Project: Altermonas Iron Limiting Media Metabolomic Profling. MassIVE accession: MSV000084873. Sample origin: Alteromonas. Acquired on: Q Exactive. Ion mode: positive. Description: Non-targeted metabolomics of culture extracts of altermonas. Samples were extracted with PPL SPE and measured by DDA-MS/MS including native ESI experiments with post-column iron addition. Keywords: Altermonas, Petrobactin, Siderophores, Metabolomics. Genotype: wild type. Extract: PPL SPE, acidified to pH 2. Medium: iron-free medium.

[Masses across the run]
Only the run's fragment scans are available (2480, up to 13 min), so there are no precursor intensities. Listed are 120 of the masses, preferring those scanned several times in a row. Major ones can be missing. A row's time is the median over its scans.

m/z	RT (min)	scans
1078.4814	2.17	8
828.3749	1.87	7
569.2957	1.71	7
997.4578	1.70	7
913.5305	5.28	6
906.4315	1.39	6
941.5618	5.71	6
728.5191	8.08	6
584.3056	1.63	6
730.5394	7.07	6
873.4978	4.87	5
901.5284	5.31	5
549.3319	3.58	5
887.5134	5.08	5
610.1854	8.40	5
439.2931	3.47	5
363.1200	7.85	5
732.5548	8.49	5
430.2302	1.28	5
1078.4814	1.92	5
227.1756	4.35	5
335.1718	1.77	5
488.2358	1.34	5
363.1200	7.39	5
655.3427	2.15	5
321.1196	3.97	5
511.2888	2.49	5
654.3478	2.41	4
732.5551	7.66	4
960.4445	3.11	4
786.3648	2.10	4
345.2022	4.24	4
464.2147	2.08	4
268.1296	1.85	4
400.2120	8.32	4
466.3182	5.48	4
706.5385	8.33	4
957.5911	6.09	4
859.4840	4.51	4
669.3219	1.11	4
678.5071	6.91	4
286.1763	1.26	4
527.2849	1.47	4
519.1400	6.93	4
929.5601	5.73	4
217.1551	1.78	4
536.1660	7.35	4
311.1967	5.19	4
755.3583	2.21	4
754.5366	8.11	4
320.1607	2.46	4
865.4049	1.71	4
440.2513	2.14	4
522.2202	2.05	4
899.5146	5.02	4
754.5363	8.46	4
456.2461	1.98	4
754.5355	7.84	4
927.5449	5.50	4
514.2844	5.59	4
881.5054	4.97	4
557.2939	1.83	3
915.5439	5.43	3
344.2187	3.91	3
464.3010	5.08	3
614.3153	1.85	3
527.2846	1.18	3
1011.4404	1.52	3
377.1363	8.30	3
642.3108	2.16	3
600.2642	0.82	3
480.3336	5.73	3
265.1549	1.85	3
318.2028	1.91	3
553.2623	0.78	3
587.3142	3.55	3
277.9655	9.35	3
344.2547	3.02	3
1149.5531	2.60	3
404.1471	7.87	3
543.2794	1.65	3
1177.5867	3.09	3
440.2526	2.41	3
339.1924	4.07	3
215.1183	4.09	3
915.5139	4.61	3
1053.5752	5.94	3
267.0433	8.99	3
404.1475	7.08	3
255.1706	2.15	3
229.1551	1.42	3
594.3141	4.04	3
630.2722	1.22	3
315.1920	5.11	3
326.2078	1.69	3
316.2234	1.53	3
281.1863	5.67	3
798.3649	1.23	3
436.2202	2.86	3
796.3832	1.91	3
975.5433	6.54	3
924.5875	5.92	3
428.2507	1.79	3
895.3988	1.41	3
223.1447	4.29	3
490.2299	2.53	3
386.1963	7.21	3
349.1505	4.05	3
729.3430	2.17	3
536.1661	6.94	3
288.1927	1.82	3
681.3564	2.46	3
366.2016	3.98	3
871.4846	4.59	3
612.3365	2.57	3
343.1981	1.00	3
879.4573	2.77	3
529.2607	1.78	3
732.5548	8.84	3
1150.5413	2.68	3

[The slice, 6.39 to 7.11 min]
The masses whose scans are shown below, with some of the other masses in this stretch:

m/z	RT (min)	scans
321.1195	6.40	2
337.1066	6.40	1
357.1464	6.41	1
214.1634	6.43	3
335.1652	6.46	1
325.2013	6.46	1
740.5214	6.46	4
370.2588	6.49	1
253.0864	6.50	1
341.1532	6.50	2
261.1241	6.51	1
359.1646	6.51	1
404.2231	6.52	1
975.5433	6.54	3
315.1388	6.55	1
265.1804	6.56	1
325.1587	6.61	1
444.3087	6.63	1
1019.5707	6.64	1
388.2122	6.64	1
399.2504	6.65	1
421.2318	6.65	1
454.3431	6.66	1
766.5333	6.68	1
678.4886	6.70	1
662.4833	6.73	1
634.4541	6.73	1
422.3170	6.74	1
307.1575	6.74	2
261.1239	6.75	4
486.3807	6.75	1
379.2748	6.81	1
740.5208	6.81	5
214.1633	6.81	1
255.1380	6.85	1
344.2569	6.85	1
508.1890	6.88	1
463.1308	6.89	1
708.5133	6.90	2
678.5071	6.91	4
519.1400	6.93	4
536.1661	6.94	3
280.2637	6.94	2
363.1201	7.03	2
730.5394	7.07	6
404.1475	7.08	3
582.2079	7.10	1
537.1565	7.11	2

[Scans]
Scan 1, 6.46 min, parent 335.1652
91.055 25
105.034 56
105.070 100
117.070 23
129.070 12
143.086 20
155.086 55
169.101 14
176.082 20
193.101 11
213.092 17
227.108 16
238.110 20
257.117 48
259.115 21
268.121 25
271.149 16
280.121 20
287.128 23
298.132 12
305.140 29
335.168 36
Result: The ion is C22H23O3+. This scan alone may not settle the call.
Peak assignments: 335.168 C22H23O3+ precursor | 271.149 C21H19+ loss of CH2O2 + H2O | 257.117 C16H17O3+ loss of C6H6 | 213.092 C14H13O2+ loss of C8H10O | 193.101 C15H13+ loss of C7H10O3 | 169.101 C13H13+ loss of C9H10O3 | 155.086 C12H11+ loss of C10H12O3 | 143.086 C11H11+ loss of C11H12O3 | 129.070 C10H9+ | 117.070 C9H9+ | 105.070 C8H9+ | 105.034 C7H5O+ | 91.055 C7H7+

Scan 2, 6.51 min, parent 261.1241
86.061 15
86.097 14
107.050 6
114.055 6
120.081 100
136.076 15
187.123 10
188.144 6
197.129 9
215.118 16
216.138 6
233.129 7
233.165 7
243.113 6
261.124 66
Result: Likely cyclo(-L-Phe-D-6-Hyp), O=C1C(Cc2ccccc2)N=C(O)C2(O)CCCN12 or a close isomer (C14H16N2O3, [M+H]+). Likely class: Carboxylic acids and derivatives.
Peak assignments: 261.124 C14H17N2O3+ precursor | 243.113 C14H15N2O2+ loss of H2O | 233.129 C13H17N2O2+ loss of CO | 215.118 C13H15N2O+ loss of CH2O2 | 187.123 C12H15N2+ loss of C2H2O3 | 136.076 C8H10NO+ loss of C6H7NO2 | 120.081 C8H10N+ loss of C6H7NO3 | 114.055 C5H8NO2+ loss of C9H9NO | 107.050 C7H7O+ loss of C7H10N2O2 | 86.097 C5H12N+ loss of C9H5NO3 | 86.061 C4H8NO+ loss of C10H9NO2

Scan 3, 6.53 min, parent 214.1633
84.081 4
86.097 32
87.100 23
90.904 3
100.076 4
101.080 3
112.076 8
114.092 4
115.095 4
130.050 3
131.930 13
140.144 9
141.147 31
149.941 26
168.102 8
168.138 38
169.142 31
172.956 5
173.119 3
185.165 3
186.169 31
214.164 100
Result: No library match. No formula scored well. Neutral losses: CO to 186.169, CH3NO to 169.142. By mass alone: 140.144 C9H18N+, 86.097 C5H12N+, 84.081 C5H10N+.

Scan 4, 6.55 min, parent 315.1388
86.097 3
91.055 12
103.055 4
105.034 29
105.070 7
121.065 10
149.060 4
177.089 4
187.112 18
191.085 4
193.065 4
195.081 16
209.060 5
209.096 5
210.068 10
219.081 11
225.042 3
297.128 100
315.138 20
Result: C22H19O2+; most likely C22H18O2 as [M+H]+. No structure assigned.
Peak assignments: 315.138 C22H19O2+ precursor | 297.128 C22H17O+ loss of H2O | 219.081 C16H11O+ loss of C6H8O | 209.096 C15H13O+ loss of C7H6O | 209.060 C14H9O2+ loss of C8H10 | 195.081 C14H11O+ loss of C8H8O | 121.065 C8H9O+ loss of C14H10O | 105.070 C8H9+ | 105.034 C7H5O+ | 91.055 C7H7+

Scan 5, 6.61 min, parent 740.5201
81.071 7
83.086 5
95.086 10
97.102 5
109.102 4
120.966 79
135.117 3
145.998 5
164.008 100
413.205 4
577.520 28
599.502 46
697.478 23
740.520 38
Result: C39H76NNaO8P+; most likely C39H76NO8P as [M+Na]+. No structure assigned. Likely class: Glycerophospholipids.
Peak assignments: 740.520 C39H76NNaO8P+ precursor | 697.478 C37H71NaO8P+ loss of C2H5N | 599.502 C37H68NaO4+ loss of C2H8NO4P | 164.008 C2H8NNaO4P+ | 145.998 C2H6NNaO3P+ | 97.102 C7H13+ | 95.086 C7H11+ | 83.086 C6H11+ | 81.071 C6H9+

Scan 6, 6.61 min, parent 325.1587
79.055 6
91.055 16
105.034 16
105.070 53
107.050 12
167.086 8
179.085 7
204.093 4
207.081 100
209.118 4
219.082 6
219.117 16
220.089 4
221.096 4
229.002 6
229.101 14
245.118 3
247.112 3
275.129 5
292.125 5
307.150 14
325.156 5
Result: The ion is C24H21O+.
Peak assignments: 325.156 C24H21O+ precursor | 307.150 C24H19+ loss of H2O | 229.101 C18H13+ loss of C6H8O | 219.117 C17H15+ loss of C7H6O | 219.082 C16H11O+ loss of C8H10 | 207.081 C15H11O+ loss of C9H10 | 179.085 C14H11+ loss of C10H10O | 167.086 C13H11+ loss of C11H10O | 107.050 C7H7O+ | 105.070 C8H9+ | 105.034 C7H5O+ | 91.055 C7H7+ | 79.055 C6H7+

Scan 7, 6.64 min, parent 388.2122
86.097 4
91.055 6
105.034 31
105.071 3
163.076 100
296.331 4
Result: The ion is C22H30NO5+.
Peak assignments: 163.076 C10H11O2+ | 105.034 C7H5O+ | 91.055 C7H7+

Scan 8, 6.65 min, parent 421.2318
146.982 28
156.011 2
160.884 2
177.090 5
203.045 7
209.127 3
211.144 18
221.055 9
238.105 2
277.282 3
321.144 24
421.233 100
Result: C18H39O7P, seen as [M+Na]+; assigned to Tri(butoxyethyl)phosphate, CCCCOCCOP(=O)(OCCOCCCC)OCCOCCCC. Likely class: Organic phosphoric acids and derivatives.
Chance of each structure for C18H39O7P [M+Na]+: Tri(butoxyethyl)phosphate, CCCCOCCOP(=O)(OCCOCCCC)OCCOCCCC: 0.97 | other: 0.03
Peak assignments: 421.233 C18H39NaO7P+ precursor | 321.144 C12H27NaO6P+ loss of C6H12O | 221.055 C6H15NaO5P+ | 203.045 C6H13NaO4P+ | 146.982 C2H5NaO4P+

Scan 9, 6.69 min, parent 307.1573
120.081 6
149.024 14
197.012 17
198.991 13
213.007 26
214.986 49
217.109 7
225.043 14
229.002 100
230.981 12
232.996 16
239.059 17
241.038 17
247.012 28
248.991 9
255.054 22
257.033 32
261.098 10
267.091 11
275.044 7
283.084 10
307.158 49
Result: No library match. No formula scored well. By mass alone: 120.081 C8H10N+.

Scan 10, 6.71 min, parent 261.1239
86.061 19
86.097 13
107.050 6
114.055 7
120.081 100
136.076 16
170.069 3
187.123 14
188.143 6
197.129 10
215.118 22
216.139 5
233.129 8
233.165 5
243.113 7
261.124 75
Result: Likely cyclo(-L-Phe-D-6-Hyp), O=C1C(Cc2ccccc2)N=C(O)C2(O)CCCN12 or a close isomer (C14H16N2O3, [M+H]+). Likely class: Carboxylic acids and derivatives.
Peak assignments: 261.124 C14H17N2O3+ precursor | 243.113 C14H15N2O2+ loss of H2O | 233.129 C13H17N2O2+ loss of CO | 215.118 C13H15N2O+ loss of CH2O2 | 187.123 C12H15N2+ loss of C2H2O3 | 136.076 C8H10NO+ loss of C6H7NO2 | 120.081 C8H10N+ loss of C6H7NO3 | 114.055 C5H8NO2+ loss of C9H9NO | 107.050 C7H7O+ loss of C7H10N2O2 | 86.097 C5H12N+ loss of C9H5NO3 | 86.061 C4H8NO+ loss of C10H9NO2

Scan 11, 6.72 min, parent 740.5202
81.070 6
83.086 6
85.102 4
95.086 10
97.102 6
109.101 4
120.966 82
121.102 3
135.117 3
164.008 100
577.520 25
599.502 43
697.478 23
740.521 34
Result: C39H76NNaO8P+; most likely C39H76NO8P as [M+Na]+. No structure assigned. Likely class: Glycerophospholipids.
Peak assignments: 740.521 C39H76NNaO8P+ precursor | 697.478 C37H71NaO8P+ loss of C2H5N | 599.502 C37H68NaO4+ loss of C2H8NO4P | 164.008 C2H8NNaO4P+ | 109.101 C8H13+ | 97.102 C7H13+ | 95.086 C7H11+ | 83.086 C6H11+ | 81.070 C6H9+

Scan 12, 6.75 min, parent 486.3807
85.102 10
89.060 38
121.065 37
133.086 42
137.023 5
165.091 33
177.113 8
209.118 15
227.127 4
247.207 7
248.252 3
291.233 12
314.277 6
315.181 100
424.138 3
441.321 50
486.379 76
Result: C27H52NO6+; most likely C27H48O6 as [M+NH4]+. No structure assigned.
Peak assignments: 486.379 C27H52NO6+ precursor | 441.321 C25H45O6+ loss of C2H7N | 315.181 C16H27O6+ loss of C11H25N | 227.127 C12H19O4+ | 209.118 C12H17O3+ | 165.091 C10H13O2+ | 137.023 C7H5O3+ | 121.065 C8H9O+ | 85.102 C6H13+

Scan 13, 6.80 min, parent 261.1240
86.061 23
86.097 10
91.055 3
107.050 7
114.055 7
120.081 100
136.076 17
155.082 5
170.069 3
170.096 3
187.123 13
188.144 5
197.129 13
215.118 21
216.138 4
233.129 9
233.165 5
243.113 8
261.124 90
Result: Likely cyclo(-L-Phe-D-6-Hyp), O=C1C(Cc2ccccc2)N=C(O)C2(O)CCCN12 or a close isomer (C14H16N2O3, [M+H]+). Likely class: Carboxylic acids and derivatives.
Peak assignments: 261.124 C14H17N2O3+ precursor | 243.113 C14H15N2O2+ loss of H2O | 233.129 C13H17N2O2+ loss of CO | 215.118 C13H15N2O+ loss of CH2O2 | 187.123 C12H15N2+ loss of C2H2O3 | 155.082 C7H11N2O2+ loss of C7H6O | 136.076 C8H10NO+ loss of C6H7NO2 | 120.081 C8H10N+ loss of C6H7NO3 | 114.055 C5H8NO2+ loss of C9H9NO | 107.050 C7H7O+ loss of C7H10N2O2 | 86.097 C5H12N+ loss of C9H5NO3 | 86.061 C4H8NO+ loss of C10H9NO2

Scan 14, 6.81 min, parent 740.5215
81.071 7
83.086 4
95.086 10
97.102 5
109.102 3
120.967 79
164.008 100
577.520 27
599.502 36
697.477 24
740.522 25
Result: C39H76NNaO8P+; most likely C39H76NO8P as [M+Na]+. No structure assigned. Likely class: Glycerophospholipids.
Peak assignments: 740.522 C39H76NNaO8P+ precursor | 697.477 C37H71NaO8P+ loss of C2H5N | 599.502 C37H68NaO4+ loss of C2H8NO4P | 164.008 C2H8NNaO4P+ | 97.102 C7H13+ | 95.086 C7H11+ | 81.071 C6H9+

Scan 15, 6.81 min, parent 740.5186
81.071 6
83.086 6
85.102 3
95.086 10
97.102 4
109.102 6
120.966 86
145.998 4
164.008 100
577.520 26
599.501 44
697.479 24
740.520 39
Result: C39H76NNaO8P+; most likely C39H76NO8P as [M+Na]+. No structure assigned. Likely class: Glycerophospholipids.
Peak assignments: 740.520 C39H76NNaO8P+ precursor | 697.479 C37H71NaO8P+ loss of C2H5N | 599.501 C37H68NaO4+ loss of C2H8NO4P | 164.008 C2H8NNaO4P+ | 109.102 C8H13+ | 95.086 C7H11+ | 83.086 C6H11+ | 81.071 C6H9+

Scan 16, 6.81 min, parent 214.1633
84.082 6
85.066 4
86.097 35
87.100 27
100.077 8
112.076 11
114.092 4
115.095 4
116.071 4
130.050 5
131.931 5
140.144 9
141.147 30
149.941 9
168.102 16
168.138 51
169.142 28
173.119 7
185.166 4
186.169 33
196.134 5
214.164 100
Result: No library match. No formula scored well. Neutral losses: CO to 186.169, CH3NO to 169.142. By mass alone: 140.144 C9H18N+, 86.097 C5H12N+, 84.082 C5H10N+.

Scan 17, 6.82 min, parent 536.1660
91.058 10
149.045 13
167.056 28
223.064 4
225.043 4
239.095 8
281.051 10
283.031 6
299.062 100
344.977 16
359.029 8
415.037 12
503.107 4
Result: Reads as siloxane background ion.

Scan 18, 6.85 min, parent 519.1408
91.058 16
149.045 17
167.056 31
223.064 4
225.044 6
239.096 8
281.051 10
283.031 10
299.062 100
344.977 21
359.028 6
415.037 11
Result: Reads as siloxane background ion.

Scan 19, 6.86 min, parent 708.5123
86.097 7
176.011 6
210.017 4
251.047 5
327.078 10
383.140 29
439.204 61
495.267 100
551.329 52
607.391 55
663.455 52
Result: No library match. Ranked ion formulas (unconfirmed): C44H71NO4P+ 0.11. Neutral losses: C2H7N to 663.455. By mass alone: 86.097 C5H12N+.

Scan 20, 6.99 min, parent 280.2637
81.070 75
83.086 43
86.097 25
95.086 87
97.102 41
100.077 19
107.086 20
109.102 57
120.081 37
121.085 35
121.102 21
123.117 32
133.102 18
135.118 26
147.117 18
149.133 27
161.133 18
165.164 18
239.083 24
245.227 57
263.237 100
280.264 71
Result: Likely the lipid FA 18:2 amide (C18H33NO, [M+H]+).
Peak assignments: 280.264 C18H34NO+ precursor | 263.237 C18H31O+ loss of NH3 | 245.227 C18H29+ loss of H2O + NH3 | 165.164 C12H21+ loss of C6H13NO | 149.133 C11H17+ loss of C7H17NO | 147.117 C11H15+ | 135.118 C10H15+ loss of C8H19NO | 133.102 C10H13+ | 123.117 C9H15+ loss of C9H19NO | 121.102 C9H13+ loss of C9H21NO | 120.081 C8H10N+ | 109.102 C8H13+ loss of C10H21NO | 107.086 C8H11+ loss of C10H23NO | 100.077 C5H10NO+ loss of C13H24 | 97.102 C7H13+ loss of C11H21NO | 95.086 C7H11+ loss of C11H23NO | 86.097 C5H12N+ loss of C13H22O | 83.086 C6H11+ loss of C12H23NO | 81.070 C6H9+ loss of C12H25NO

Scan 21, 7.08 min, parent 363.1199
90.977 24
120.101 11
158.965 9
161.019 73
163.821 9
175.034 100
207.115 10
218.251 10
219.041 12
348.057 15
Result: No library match. Ranked ion formulas (unconfirmed): C17H19N2O7+ 0.16. By mass alone: 120.101 C5H14NO2+.

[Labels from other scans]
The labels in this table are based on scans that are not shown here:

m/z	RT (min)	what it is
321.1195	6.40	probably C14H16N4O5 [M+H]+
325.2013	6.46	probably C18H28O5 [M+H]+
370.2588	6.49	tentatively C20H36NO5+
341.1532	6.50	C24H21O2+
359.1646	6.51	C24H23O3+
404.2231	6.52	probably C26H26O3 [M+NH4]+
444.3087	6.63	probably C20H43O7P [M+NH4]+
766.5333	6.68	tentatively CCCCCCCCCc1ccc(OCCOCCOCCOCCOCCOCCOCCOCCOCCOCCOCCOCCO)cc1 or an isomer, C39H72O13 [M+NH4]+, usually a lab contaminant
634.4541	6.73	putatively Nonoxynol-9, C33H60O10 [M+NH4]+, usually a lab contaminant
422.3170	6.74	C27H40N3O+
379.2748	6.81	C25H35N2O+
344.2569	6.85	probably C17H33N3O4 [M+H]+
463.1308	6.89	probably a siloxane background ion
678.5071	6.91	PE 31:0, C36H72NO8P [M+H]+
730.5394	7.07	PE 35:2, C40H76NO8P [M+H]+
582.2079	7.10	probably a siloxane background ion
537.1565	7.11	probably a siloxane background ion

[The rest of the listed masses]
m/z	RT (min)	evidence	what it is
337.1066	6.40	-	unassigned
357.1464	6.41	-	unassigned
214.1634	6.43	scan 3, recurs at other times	unassigned (perhaps background, or a peak's tail)
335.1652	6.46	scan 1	probably C22H23O3+
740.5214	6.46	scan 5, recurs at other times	probably C39H76NO8P [M+Na]+ (perhaps background, or a peak's tail)
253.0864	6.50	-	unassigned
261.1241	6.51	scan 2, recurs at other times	likely cyclo(-L-Phe-D-6-Hyp) or an isomer, C14H16N2O3 [M+H]+ (perhaps background, or a peak's tail)
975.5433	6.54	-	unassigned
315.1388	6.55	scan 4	probably C22H18O2 [M+H]+
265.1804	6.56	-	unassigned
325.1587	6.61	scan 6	C24H21O+
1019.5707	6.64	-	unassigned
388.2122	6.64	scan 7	C22H30NO5+
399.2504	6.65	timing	probably [M+H]+ of the molecule that gives 421.2318 (Tri(butoxyethyl)phosphate), usually a lab contaminant
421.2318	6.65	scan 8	Tri(butoxyethyl)phosphate, C18H39O7P [M+Na]+, usually a lab contaminant
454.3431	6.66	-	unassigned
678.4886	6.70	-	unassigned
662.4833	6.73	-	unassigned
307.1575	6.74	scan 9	unassigned
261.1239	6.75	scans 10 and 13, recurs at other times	likely cyclo(-L-Phe-D-6-Hyp) or an isomer, C14H16N2O3 [M+H]+ (perhaps background, or a peak's tail)
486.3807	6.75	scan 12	probably C27H48O6 [M+NH4]+
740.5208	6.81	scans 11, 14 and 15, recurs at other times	probably C39H76NO8P [M+Na]+ (perhaps background, or a peak's tail)
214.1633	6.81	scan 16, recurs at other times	unassigned (perhaps background, or a peak's tail)
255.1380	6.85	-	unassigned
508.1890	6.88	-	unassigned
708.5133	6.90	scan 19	unassigned
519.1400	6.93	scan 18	probably a siloxane background ion
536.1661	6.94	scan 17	probably a siloxane background ion
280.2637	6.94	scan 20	likely FA 18:2 amide, C18H33NO [M+H]+
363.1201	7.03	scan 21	unassigned
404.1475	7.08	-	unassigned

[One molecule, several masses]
- At 6.65 min, 2 masses probably come from one molecule, Tri(butoxyethyl)phosphate (C18H39O7P), usually a lab contaminant: 421.2318 [M+Na]+ and 399.2504 [M+H]+.